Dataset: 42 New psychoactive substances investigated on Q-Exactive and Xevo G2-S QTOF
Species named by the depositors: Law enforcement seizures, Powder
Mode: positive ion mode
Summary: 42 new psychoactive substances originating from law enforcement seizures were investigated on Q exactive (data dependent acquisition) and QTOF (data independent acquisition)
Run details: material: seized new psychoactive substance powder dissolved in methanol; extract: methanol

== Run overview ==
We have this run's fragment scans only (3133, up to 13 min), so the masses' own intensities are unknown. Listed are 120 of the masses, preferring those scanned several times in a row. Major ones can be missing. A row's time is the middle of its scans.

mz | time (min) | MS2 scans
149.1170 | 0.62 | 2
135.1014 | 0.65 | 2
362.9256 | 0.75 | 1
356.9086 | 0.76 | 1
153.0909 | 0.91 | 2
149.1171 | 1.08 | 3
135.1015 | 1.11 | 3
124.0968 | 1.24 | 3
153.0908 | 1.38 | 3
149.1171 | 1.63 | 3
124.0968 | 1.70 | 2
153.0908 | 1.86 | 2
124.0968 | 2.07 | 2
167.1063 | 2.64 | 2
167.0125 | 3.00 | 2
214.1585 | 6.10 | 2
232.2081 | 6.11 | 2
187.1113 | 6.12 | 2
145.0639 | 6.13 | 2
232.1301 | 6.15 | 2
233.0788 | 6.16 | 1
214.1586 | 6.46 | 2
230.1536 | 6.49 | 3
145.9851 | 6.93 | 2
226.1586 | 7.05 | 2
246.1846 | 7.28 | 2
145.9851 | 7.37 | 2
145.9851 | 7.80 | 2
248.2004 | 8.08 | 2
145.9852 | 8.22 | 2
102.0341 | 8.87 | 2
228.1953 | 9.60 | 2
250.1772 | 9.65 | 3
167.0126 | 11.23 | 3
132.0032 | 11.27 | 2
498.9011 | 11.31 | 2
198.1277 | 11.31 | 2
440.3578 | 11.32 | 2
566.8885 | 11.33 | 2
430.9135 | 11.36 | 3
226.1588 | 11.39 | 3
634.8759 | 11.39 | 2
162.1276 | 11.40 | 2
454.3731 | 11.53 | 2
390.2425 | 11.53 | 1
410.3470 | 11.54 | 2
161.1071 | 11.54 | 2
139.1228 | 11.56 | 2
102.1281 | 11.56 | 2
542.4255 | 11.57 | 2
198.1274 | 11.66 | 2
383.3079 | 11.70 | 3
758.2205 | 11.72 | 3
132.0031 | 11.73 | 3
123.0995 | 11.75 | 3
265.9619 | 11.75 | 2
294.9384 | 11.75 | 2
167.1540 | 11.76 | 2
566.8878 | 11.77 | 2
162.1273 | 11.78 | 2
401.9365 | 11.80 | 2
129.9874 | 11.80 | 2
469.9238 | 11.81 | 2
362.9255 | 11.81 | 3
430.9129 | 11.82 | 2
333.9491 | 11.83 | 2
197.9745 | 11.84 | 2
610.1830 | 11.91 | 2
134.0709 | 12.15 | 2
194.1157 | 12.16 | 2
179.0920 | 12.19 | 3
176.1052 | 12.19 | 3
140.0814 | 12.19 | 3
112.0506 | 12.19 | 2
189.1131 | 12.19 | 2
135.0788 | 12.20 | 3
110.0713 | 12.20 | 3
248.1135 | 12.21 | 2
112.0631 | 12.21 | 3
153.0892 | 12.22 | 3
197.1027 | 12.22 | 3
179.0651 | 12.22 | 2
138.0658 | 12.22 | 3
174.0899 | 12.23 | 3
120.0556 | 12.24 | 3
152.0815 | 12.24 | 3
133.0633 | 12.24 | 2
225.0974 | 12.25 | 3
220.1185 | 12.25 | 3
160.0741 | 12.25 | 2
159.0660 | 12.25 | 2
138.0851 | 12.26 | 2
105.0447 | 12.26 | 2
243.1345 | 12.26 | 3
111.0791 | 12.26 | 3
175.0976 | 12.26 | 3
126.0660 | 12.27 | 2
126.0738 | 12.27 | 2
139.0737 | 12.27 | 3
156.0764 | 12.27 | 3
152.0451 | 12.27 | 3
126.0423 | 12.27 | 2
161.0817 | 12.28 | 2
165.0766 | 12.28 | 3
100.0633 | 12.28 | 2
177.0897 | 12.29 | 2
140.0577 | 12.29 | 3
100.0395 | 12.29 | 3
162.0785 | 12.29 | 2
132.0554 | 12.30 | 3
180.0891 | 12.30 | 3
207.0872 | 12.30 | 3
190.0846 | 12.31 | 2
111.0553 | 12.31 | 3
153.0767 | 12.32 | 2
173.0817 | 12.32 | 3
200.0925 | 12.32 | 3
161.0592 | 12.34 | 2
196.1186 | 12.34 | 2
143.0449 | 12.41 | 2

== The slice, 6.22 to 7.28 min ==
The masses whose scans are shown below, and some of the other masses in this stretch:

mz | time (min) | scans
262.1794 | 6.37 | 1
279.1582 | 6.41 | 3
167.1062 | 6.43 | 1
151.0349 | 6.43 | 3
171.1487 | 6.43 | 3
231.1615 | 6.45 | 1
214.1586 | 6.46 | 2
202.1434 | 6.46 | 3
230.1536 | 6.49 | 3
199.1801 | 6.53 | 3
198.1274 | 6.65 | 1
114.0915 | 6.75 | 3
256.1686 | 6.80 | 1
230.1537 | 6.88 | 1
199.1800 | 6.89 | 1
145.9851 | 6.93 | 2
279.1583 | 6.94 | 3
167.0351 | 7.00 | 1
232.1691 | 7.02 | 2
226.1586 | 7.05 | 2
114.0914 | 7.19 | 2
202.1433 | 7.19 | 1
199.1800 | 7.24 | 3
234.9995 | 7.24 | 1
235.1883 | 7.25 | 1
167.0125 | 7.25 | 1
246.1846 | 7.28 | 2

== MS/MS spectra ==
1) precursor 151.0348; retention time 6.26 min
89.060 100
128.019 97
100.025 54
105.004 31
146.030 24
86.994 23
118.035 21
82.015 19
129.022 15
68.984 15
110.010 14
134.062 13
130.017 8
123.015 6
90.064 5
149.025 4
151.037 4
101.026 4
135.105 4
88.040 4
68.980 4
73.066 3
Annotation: Probably not a sample metabolite as such: magnesium adduct ion, MgC5H7N2O2+. A better scan would help confirm this.

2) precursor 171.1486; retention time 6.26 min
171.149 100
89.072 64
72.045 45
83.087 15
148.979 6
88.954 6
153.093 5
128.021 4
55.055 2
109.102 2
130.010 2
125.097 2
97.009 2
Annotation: C9H19N2O+; most likely C9H18N2O as [M+H]+. No structure assigned.
Candidates for C9H18N2O [M+H]+, with the chance of each:
3-Cyclohexyl-1,1-dimethylurea, CN(C)C(=O)NC1CCCCC1: 0.27
other: 0.73
Fragment ions:
m/z 171.149 precursor
m/z 89.072 C3H9N2O+ (C6H10 lost)
m/z 83.087 C6H11+ (C3H8N2O lost)
m/z 72.045 C3H6NO+ (C6H13N lost)

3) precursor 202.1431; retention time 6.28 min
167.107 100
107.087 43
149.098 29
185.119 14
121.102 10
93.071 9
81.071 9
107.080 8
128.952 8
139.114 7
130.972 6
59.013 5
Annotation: C10H20NO3+; most likely C10H16O3 as [M+NH4]+. No structure assigned. Likely class: Lactones.
Candidates for C10H16O3 [M+NH4]+, with the chance of each:
CC(=O)CCCCC1CCC(=O)O1 (in silico): 0.17
CC(=O)CCC1CC(=O)OC1(C)C: 0.03
6,6-dimethyl-5-(2-oxopropyl)oxan-2-one, CC(=O)CC1CCC(=O)OC1(C)C: 0.03
other: 0.77
Fragment ions:
m/z 185.119 C10H17O3+ (NH3 lost)
m/z 167.107 C10H15O2+ (H2O + NH3 lost)
m/z 149.098 C10H13O+ (2 H2O + NH3 lost)
m/z 139.114 C9H15O+ (CH5NO2 lost)
m/z 121.102 C9H13+
m/z 107.087 C8H11+
m/z 93.071 C7H9+
m/z 81.071 C6H9+
m/z 59.013 C2H3O2+

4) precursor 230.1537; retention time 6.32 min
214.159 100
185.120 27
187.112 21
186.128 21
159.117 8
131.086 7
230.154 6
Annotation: Best ion formula, uncertain: C15H20NO+.

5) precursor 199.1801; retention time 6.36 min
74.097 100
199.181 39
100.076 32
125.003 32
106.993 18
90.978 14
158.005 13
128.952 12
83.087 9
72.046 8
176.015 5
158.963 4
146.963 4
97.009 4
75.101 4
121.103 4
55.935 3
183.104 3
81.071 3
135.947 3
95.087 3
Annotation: C11H23N2O+; most likely C11H22N2O as [M+H]+. No structure assigned. Likely class: Organic carbonic acids and derivatives.
Candidates for C11H22N2O [M+H]+, with the chance of each:
3-cyclohexyl-1,1-diethylurea, CCN(CC)C(=O)NC1CCCCC1: 0.36
other: 0.64
Fragment ions:
m/z 199.181 precursor
m/z 100.076 C5H10NO+ (C6H13N lost)
m/z 83.087 C6H11+
m/z 74.097 C4H12N+
m/z 72.046 C3H6NO+

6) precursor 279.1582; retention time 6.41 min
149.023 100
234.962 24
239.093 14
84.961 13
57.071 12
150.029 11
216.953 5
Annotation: C16H23O4+; most likely C16H22O4 as [M+H]+. No structure assigned. Likely class: Benzene and substituted derivatives.
Candidates for C16H22O4 [M+H]+, with the chance of each:
Dibutyl phthalate, CCCCOC(=O)c1ccccc1C(=O)OCCCC: 0.47
Diisobutyl phthalate, CC(C)COC(=O)c1ccccc1C(=O)OCC(C)C: 0.08
other: 0.45
Fragment ions:
m/z 149.023 C8H5O3+
m/z 57.071 C4H9+

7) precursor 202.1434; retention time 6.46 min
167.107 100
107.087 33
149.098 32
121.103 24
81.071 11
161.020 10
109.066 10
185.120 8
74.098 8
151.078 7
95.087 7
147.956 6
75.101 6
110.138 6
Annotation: C10H20NO3+; most likely C10H16O3 as [M+NH4]+. No structure assigned. Likely class: Lactones.
Candidates for C10H16O3 [M+NH4]+, with the chance of each:
CC(=O)CCCCC1CCC(=O)O1 (in silico): 0.17
CC(=O)CCC1CC(=O)OC1(C)C: 0.03
6,6-dimethyl-5-(2-oxopropyl)oxan-2-one, CC(=O)CC1CCC(=O)OC1(C)C: 0.03
other: 0.77
Fragment ions:
m/z 167.107 C10H15O2+ (H2O + NH3 lost)
m/z 149.098 C10H13O+ (2 H2O + NH3 lost)
m/z 121.103 C9H13+
m/z 109.066 C7H9O+
m/z 107.087 C8H11+
m/z 95.087 C7H11+
m/z 81.071 C6H9+

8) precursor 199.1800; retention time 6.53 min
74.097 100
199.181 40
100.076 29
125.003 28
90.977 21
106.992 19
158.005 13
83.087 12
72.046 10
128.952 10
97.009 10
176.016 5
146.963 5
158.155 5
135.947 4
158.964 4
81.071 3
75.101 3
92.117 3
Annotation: C11H23N2O+; most likely C11H22N2O as [M+H]+. No structure assigned. Likely class: Organic carbonic acids and derivatives.
Candidates for C11H22N2O [M+H]+, with the chance of each:
3-cyclohexyl-1,1-diethylurea, CCN(CC)C(=O)NC1CCCCC1: 0.36
other: 0.64
Fragment ions:
m/z 199.181 precursor
m/z 158.155 C9H20NO+ (C2H3N lost)
m/z 100.076 C5H10NO+ (C6H13N lost)
m/z 83.087 C6H11+
m/z 74.097 C4H12N+
m/z 72.046 C3H6NO+

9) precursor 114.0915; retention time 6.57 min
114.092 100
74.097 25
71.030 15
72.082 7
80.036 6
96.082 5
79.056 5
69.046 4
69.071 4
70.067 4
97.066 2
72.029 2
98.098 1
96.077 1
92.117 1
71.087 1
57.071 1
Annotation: C6H12NO+; most likely C6H11NO as [M+H]+. No structure assigned.
Candidates for C6H11NO [M+H]+, with the chance of each:
Caprolactam, OC1=NCCCCC1: 0.39
azepan-4-one, O=C1CCCNCC1: 0.03
2-Acetylpyrrolidine, CC(=O)C1CCCN1: 0.03
other: 0.55
Fragment ions:
m/z 114.092 precursor
m/z 97.066 C6H9O+ (NH3 lost)
m/z 96.082 C6H10N+ (H2O lost)
m/z 79.056 C6H7+ (H2O + NH3 lost)
m/z 72.082 C4H10N+ (C2H2O lost)
m/z 70.067 C4H8N+ (C2H4O lost)
m/z 69.071 C5H9+ (CH3NO lost)

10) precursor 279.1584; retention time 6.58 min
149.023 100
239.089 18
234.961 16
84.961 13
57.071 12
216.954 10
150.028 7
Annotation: C16H23O4+; most likely C16H22O4 as [M+H]+. No structure assigned. Likely class: Benzene and substituted derivatives.
Fragment ions:
m/z 149.023 C8H5O3+
m/z 57.071 C4H9+

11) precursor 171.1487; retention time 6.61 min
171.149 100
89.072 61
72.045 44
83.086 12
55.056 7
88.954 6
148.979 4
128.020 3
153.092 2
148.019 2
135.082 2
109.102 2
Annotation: C9H19N2O+; most likely C9H18N2O as [M+H]+. No structure assigned.
Candidates for C9H18N2O [M+H]+, with the chance of each:
3-Cyclohexyl-1,1-dimethylurea, CN(C)C(=O)NC1CCCCC1: 0.49
other: 0.51
Fragment ions:
m/z 171.149 precursor
m/z 89.072 C3H9N2O+ (C6H10 lost)
m/z 83.086 C6H11+ (C3H8N2O lost)
m/z 72.045 C3H6NO+ (C6H13N lost)
m/z 55.056 C4H7+

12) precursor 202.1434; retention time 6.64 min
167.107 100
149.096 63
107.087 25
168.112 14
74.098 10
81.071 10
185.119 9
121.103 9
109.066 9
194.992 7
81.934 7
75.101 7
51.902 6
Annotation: C10H20NO3+; most likely C10H16O3 as [M+NH4]+. No structure assigned. Likely class: Lactones.
Candidates for C10H16O3 [M+NH4]+, with the chance of each:
CC(=O)CCCCC1CCC(=O)O1 (in silico): 0.17
CC(=O)CCC1CC(=O)OC1(C)C: 0.03
6,6-dimethyl-5-(2-oxopropyl)oxan-2-one, CC(=O)CC1CCC(=O)OC1(C)C: 0.03
other: 0.77
Fragment ions:
m/z 185.119 C10H17O3+ (NH3 lost)
m/z 167.107 C10H15O2+ (H2O + NH3 lost)
m/z 149.096 C10H13O+ (2 H2O + NH3 lost)
m/z 121.103 C9H13+
m/z 109.066 C7H9O+
m/z 107.087 C8H11+
m/z 81.071 C6H9+

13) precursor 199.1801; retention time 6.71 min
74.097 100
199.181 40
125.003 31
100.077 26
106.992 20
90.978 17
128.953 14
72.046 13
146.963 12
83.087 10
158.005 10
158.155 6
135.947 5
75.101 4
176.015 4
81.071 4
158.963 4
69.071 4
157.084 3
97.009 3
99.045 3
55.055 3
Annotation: C11H23N2O+; most likely C11H22N2O as [M+H]+. No structure assigned. Likely class: Organic carbonic acids and derivatives.
Candidates for C11H22N2O [M+H]+, with the chance of each:
3-cyclohexyl-1,1-diethylurea, CCN(CC)C(=O)NC1CCCCC1: 0.36
other: 0.64
Fragment ions:
m/z 199.181 precursor
m/z 158.155 C9H20NO+ (C2H3N lost)
m/z 100.077 C5H10NO+ (C6H13N lost)
m/z 83.087 C6H11+
m/z 74.097 C4H12N+
m/z 72.046 C3H6NO+

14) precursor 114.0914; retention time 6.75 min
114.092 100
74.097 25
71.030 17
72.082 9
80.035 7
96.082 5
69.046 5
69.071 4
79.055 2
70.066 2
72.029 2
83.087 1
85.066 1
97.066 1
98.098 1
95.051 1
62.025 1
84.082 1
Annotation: C6H12NO+; most likely C6H11NO as [M+H]+. No structure assigned.
Candidates for C6H11NO [M+H]+, with the chance of each:
Caprolactam, OC1=NCCCCC1: 0.39
azepan-4-one, O=C1CCCNCC1: 0.03
2-Acetylpyrrolidine, CC(=O)C1CCCN1: 0.03
other: 0.55
Fragment ions:
m/z 114.092 precursor
m/z 97.066 C6H9O+ (NH3 lost)
m/z 96.082 C6H10N+ (H2O lost)
m/z 85.066 C5H9O+ (CH3N lost)
m/z 79.055 C6H7+ (H2O + NH3 lost)
m/z 72.082 C4H10N+ (C2H2O lost)
m/z 70.066 C4H8N+ (C2H4O lost)
m/z 69.071 C5H9+ (CH3NO lost)

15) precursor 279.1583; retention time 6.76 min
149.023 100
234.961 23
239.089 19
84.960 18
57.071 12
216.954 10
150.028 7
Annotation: C16H23O4+; most likely C16H22O4 as [M+H]+. No structure assigned. Likely class: Benzene and substituted derivatives.
Fragment ions:
m/z 149.023 C8H5O3+
m/z 57.071 C4H9+

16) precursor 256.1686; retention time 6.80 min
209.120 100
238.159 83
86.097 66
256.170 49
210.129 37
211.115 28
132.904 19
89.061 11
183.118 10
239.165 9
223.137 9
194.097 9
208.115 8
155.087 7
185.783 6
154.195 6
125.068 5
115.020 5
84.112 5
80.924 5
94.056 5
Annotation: Best ion formula, uncertain: C17H22NO+.
Fragment ions:
m/z 256.170 precursor
m/z 238.159 C17H20N+ (H2O lost)
m/z 210.129 C15H16N+ (C2H6O lost)
m/z 194.097 C14H12N+
m/z 183.118 C14H15+ (C3H7NO lost)
m/z 155.087 C12H11+
m/z 86.097 C5H12N+

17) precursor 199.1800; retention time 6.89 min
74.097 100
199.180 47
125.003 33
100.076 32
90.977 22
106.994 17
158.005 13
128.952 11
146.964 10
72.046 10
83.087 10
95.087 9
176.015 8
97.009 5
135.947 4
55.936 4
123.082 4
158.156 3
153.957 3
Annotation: C11H23N2O+; most likely C11H22N2O as [M+H]+. No structure assigned. Likely class: Organic carbonic acids and derivatives.
Candidates for C11H22N2O [M+H]+, with the chance of each:
3-cyclohexyl-1,1-diethylurea, CCN(CC)C(=O)NC1CCCCC1: 0.36
other: 0.64
Fragment ions:
m/z 199.180 precursor
m/z 100.076 C5H10NO+ (C6H13N lost)
m/z 95.087 C7H11+
m/z 83.087 C6H11+
m/z 74.097 C4H12N+
m/z 72.046 C3H6NO+

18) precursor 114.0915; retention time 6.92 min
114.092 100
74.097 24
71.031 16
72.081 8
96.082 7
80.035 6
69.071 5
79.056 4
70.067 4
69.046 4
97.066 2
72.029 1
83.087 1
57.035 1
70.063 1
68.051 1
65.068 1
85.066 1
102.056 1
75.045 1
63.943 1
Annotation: C6H12NO+; most likely C6H11NO as [M+H]+. No structure assigned.
Candidates for C6H11NO [M+H]+, with the chance of each:
Caprolactam, OC1=NCCCCC1: 0.39
azepan-4-one, O=C1CCCNCC1: 0.03
2-Acetylpyrrolidine, CC(=O)C1CCCN1: 0.03
other: 0.55
Fragment ions:
m/z 114.092 precursor
m/z 97.066 C6H9O+ (NH3 lost)
m/z 96.082 C6H10N+ (H2O lost)
m/z 79.056 C6H7+ (H2O + NH3 lost)
m/z 72.081 C4H10N+ (C2H2O lost)
m/z 70.067 C4H8N+ (C2H4O lost)
m/z 69.071 C5H9+ (CH3NO lost)
m/z 57.035 C3H5O+ (C3H7N lost)

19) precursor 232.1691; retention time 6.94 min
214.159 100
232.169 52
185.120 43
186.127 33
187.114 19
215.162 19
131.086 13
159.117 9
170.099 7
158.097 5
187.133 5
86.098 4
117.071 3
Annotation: [M+H]+ of C15H21NO, probably Indanyl-N-ethylbuphedrone, CCNC(CC)C(=O)c1ccc2c(c1)CCC2.
Candidates for C15H21NO [M+H]+, with the chance of each:
Indanyl-N-ethylbuphedrone, CCNC(CC)C(=O)c1ccc2c(c1)CCC2: 0.72
other: 0.28
Fragment ions:
m/z 232.169 precursor
m/z 214.159 C15H20N+ (H2O lost)
m/z 187.114 C13H15O+ (C2H7N lost)
m/z 186.127 C13H16N+ (C2H6O lost)
m/z 170.099 C12H12N+
m/z 159.117 C12H15+ (C3H7NO lost)
m/z 158.097 C11H12N+ (C4H10O lost)
m/z 131.086 C10H11+

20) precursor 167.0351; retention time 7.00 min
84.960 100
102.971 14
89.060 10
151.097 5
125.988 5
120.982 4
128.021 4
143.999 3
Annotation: Probably not a sample metabolite as such: calcium adduct ion, CaC5H12O2Na+.

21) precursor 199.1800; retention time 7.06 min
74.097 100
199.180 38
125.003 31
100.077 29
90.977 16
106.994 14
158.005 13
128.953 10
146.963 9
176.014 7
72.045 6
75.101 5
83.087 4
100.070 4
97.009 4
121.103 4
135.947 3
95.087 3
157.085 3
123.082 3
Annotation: C11H23N2O+; most likely C11H22N2O as [M+H]+. No structure assigned. Likely class: Organic carbonic acids and derivatives.
Candidates for C11H22N2O [M+H]+, with the chance of each:
3-cyclohexyl-1,1-diethylurea, CCN(CC)C(=O)NC1CCCCC1: 0.36
other: 0.64
Fragment ions:
m/z 199.180 precursor
m/z 100.077 C5H10NO+ (C6H13N lost)
m/z 83.087 C6H11+
m/z 74.097 C4H12N+
m/z 72.045 C3H6NO+

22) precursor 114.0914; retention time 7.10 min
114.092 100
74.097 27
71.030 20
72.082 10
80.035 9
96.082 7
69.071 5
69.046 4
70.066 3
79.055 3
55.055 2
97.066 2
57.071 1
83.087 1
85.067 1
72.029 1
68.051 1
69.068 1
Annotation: C6H12NO+; most likely C6H11NO as [M+H]+. No structure assigned.
Candidates for C6H11NO [M+H]+, with the chance of each:
Caprolactam, OC1=NCCCCC1: 0.39
azepan-4-one, O=C1CCCNCC1: 0.03
2-Acetylpyrrolidine, CC(=O)C1CCCN1: 0.03
other: 0.55
Fragment ions:
m/z 114.092 precursor
m/z 97.066 C6H9O+ (NH3 lost)
m/z 96.082 C6H10N+ (H2O lost)
m/z 79.055 C6H7+ (H2O + NH3 lost)
m/z 72.082 C4H10N+ (C2H2O lost)
m/z 70.066 C4H8N+ (C2H4O lost)
m/z 69.071 C5H9+ (CH3NO lost)
m/z 57.071 C4H9+ (C2H3NO lost)
m/z 55.055 C4H7+ (C2H5NO lost)

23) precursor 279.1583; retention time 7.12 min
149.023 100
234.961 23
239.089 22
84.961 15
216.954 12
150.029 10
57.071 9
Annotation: C16H23O4+; most likely C16H22O4 as [M+H]+. No structure assigned. Likely class: Benzene and substituted derivatives.
Fragment ions:
m/z 149.023 C8H5O3+
m/z 57.071 C4H9+

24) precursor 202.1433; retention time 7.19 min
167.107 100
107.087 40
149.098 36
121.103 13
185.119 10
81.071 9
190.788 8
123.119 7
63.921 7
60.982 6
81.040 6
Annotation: C10H20NO3+; most likely C10H16O3 as [M+NH4]+. No structure assigned. Likely class: Lactones.
Candidates for C10H16O3 [M+NH4]+, with the chance of each:
CC(=O)CCCCC1CCC(=O)O1 (in silico): 0.17
CC(=O)CCC1CC(=O)OC1(C)C: 0.03
6,6-dimethyl-5-(2-oxopropyl)oxan-2-one, CC(=O)CC1CCC(=O)OC1(C)C: 0.03
other: 0.77
Fragment ions:
m/z 185.119 C10H17O3+ (NH3 lost)
m/z 167.107 C10H15O2+ (H2O + NH3 lost)
m/z 149.098 C10H13O+ (2 H2O + NH3 lost)
m/z 121.103 C9H13+
m/z 107.087 C8H11+
m/z 81.071 C6H9+

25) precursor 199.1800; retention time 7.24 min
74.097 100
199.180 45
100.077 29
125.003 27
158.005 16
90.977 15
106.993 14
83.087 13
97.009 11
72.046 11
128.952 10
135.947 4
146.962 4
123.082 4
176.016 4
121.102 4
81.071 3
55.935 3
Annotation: C11H23N2O+; most likely C11H22N2O as [M+H]+. No structure assigned. Likely class: Organic carbonic acids and derivatives.
Candidates for C11H22N2O [M+H]+, with the chance of each:
3-cyclohexyl-1,1-diethylurea, CCN(CC)C(=O)NC1CCCCC1: 0.36
other: 0.64
Fragment ions:
m/z 199.180 precursor
m/z 100.077 C5H10NO+ (C6H13N lost)
m/z 83.087 C6H11+
m/z 74.097 C4H12N+
m/z 72.046 C3H6NO+

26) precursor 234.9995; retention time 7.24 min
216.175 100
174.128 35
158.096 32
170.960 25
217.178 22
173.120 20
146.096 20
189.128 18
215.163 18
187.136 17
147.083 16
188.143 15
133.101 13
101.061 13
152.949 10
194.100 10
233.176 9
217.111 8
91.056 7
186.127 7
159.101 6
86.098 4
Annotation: No annotation.

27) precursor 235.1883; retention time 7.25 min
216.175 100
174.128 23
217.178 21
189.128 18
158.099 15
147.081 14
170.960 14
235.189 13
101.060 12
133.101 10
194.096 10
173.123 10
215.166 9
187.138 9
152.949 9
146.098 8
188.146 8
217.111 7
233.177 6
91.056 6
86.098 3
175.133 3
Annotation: Formula candidates: C12H27O4+ 0.45.

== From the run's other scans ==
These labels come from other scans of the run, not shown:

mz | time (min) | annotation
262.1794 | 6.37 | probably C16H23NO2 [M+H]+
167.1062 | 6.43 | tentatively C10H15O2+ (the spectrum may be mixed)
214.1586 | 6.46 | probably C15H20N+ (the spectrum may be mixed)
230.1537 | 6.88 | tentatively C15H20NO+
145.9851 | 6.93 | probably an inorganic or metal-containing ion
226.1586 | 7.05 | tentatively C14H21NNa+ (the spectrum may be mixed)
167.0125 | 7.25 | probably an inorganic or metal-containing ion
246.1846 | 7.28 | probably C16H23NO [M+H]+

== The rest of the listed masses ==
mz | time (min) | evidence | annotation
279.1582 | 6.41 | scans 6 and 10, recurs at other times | probably C16H22O4 [M+H]+ (perhaps background, or a peak's tail)
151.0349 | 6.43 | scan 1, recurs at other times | probably a magnesium adduct ion (perhaps background, or a peak's tail)
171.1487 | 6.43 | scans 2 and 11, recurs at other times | probably C9H18N2O [M+H]+ (perhaps background, or a peak's tail)
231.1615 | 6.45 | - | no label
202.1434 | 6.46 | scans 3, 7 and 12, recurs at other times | probably C10H16O3 [M+NH4]+ (perhaps background, or a peak's tail)
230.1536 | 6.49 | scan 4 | tentatively C15H20NO+
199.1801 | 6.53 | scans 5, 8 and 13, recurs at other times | probably C11H22N2O [M+H]+ (perhaps background, or a peak's tail)
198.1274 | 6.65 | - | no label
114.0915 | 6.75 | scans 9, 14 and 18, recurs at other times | probably C6H11NO [M+H]+ (perhaps background, or a peak's tail)
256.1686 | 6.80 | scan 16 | tentatively C17H22NO+
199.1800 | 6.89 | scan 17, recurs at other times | probably C11H22N2O [M+H]+ (perhaps background, or a peak's tail)
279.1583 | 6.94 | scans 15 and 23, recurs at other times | probably C16H22O4 [M+H]+ (perhaps background, or a peak's tail)
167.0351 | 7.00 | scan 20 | probably a calcium adduct ion
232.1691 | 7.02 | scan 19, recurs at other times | likely Indanyl-N-ethylbuphedrone, C15H21NO [M+H]+ (perhaps background, or a peak's tail)
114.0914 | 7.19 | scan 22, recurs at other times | probably C6H11NO [M+H]+ (perhaps background, or a peak's tail)
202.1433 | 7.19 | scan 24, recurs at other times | probably C10H16O3 [M+NH4]+ (perhaps background, or a peak's tail)
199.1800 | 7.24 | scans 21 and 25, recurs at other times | probably C11H22N2O [M+H]+ (perhaps background, or a peak's tail)
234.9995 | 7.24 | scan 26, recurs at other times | no label (perhaps background, or a peak's tail)
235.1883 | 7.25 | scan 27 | no label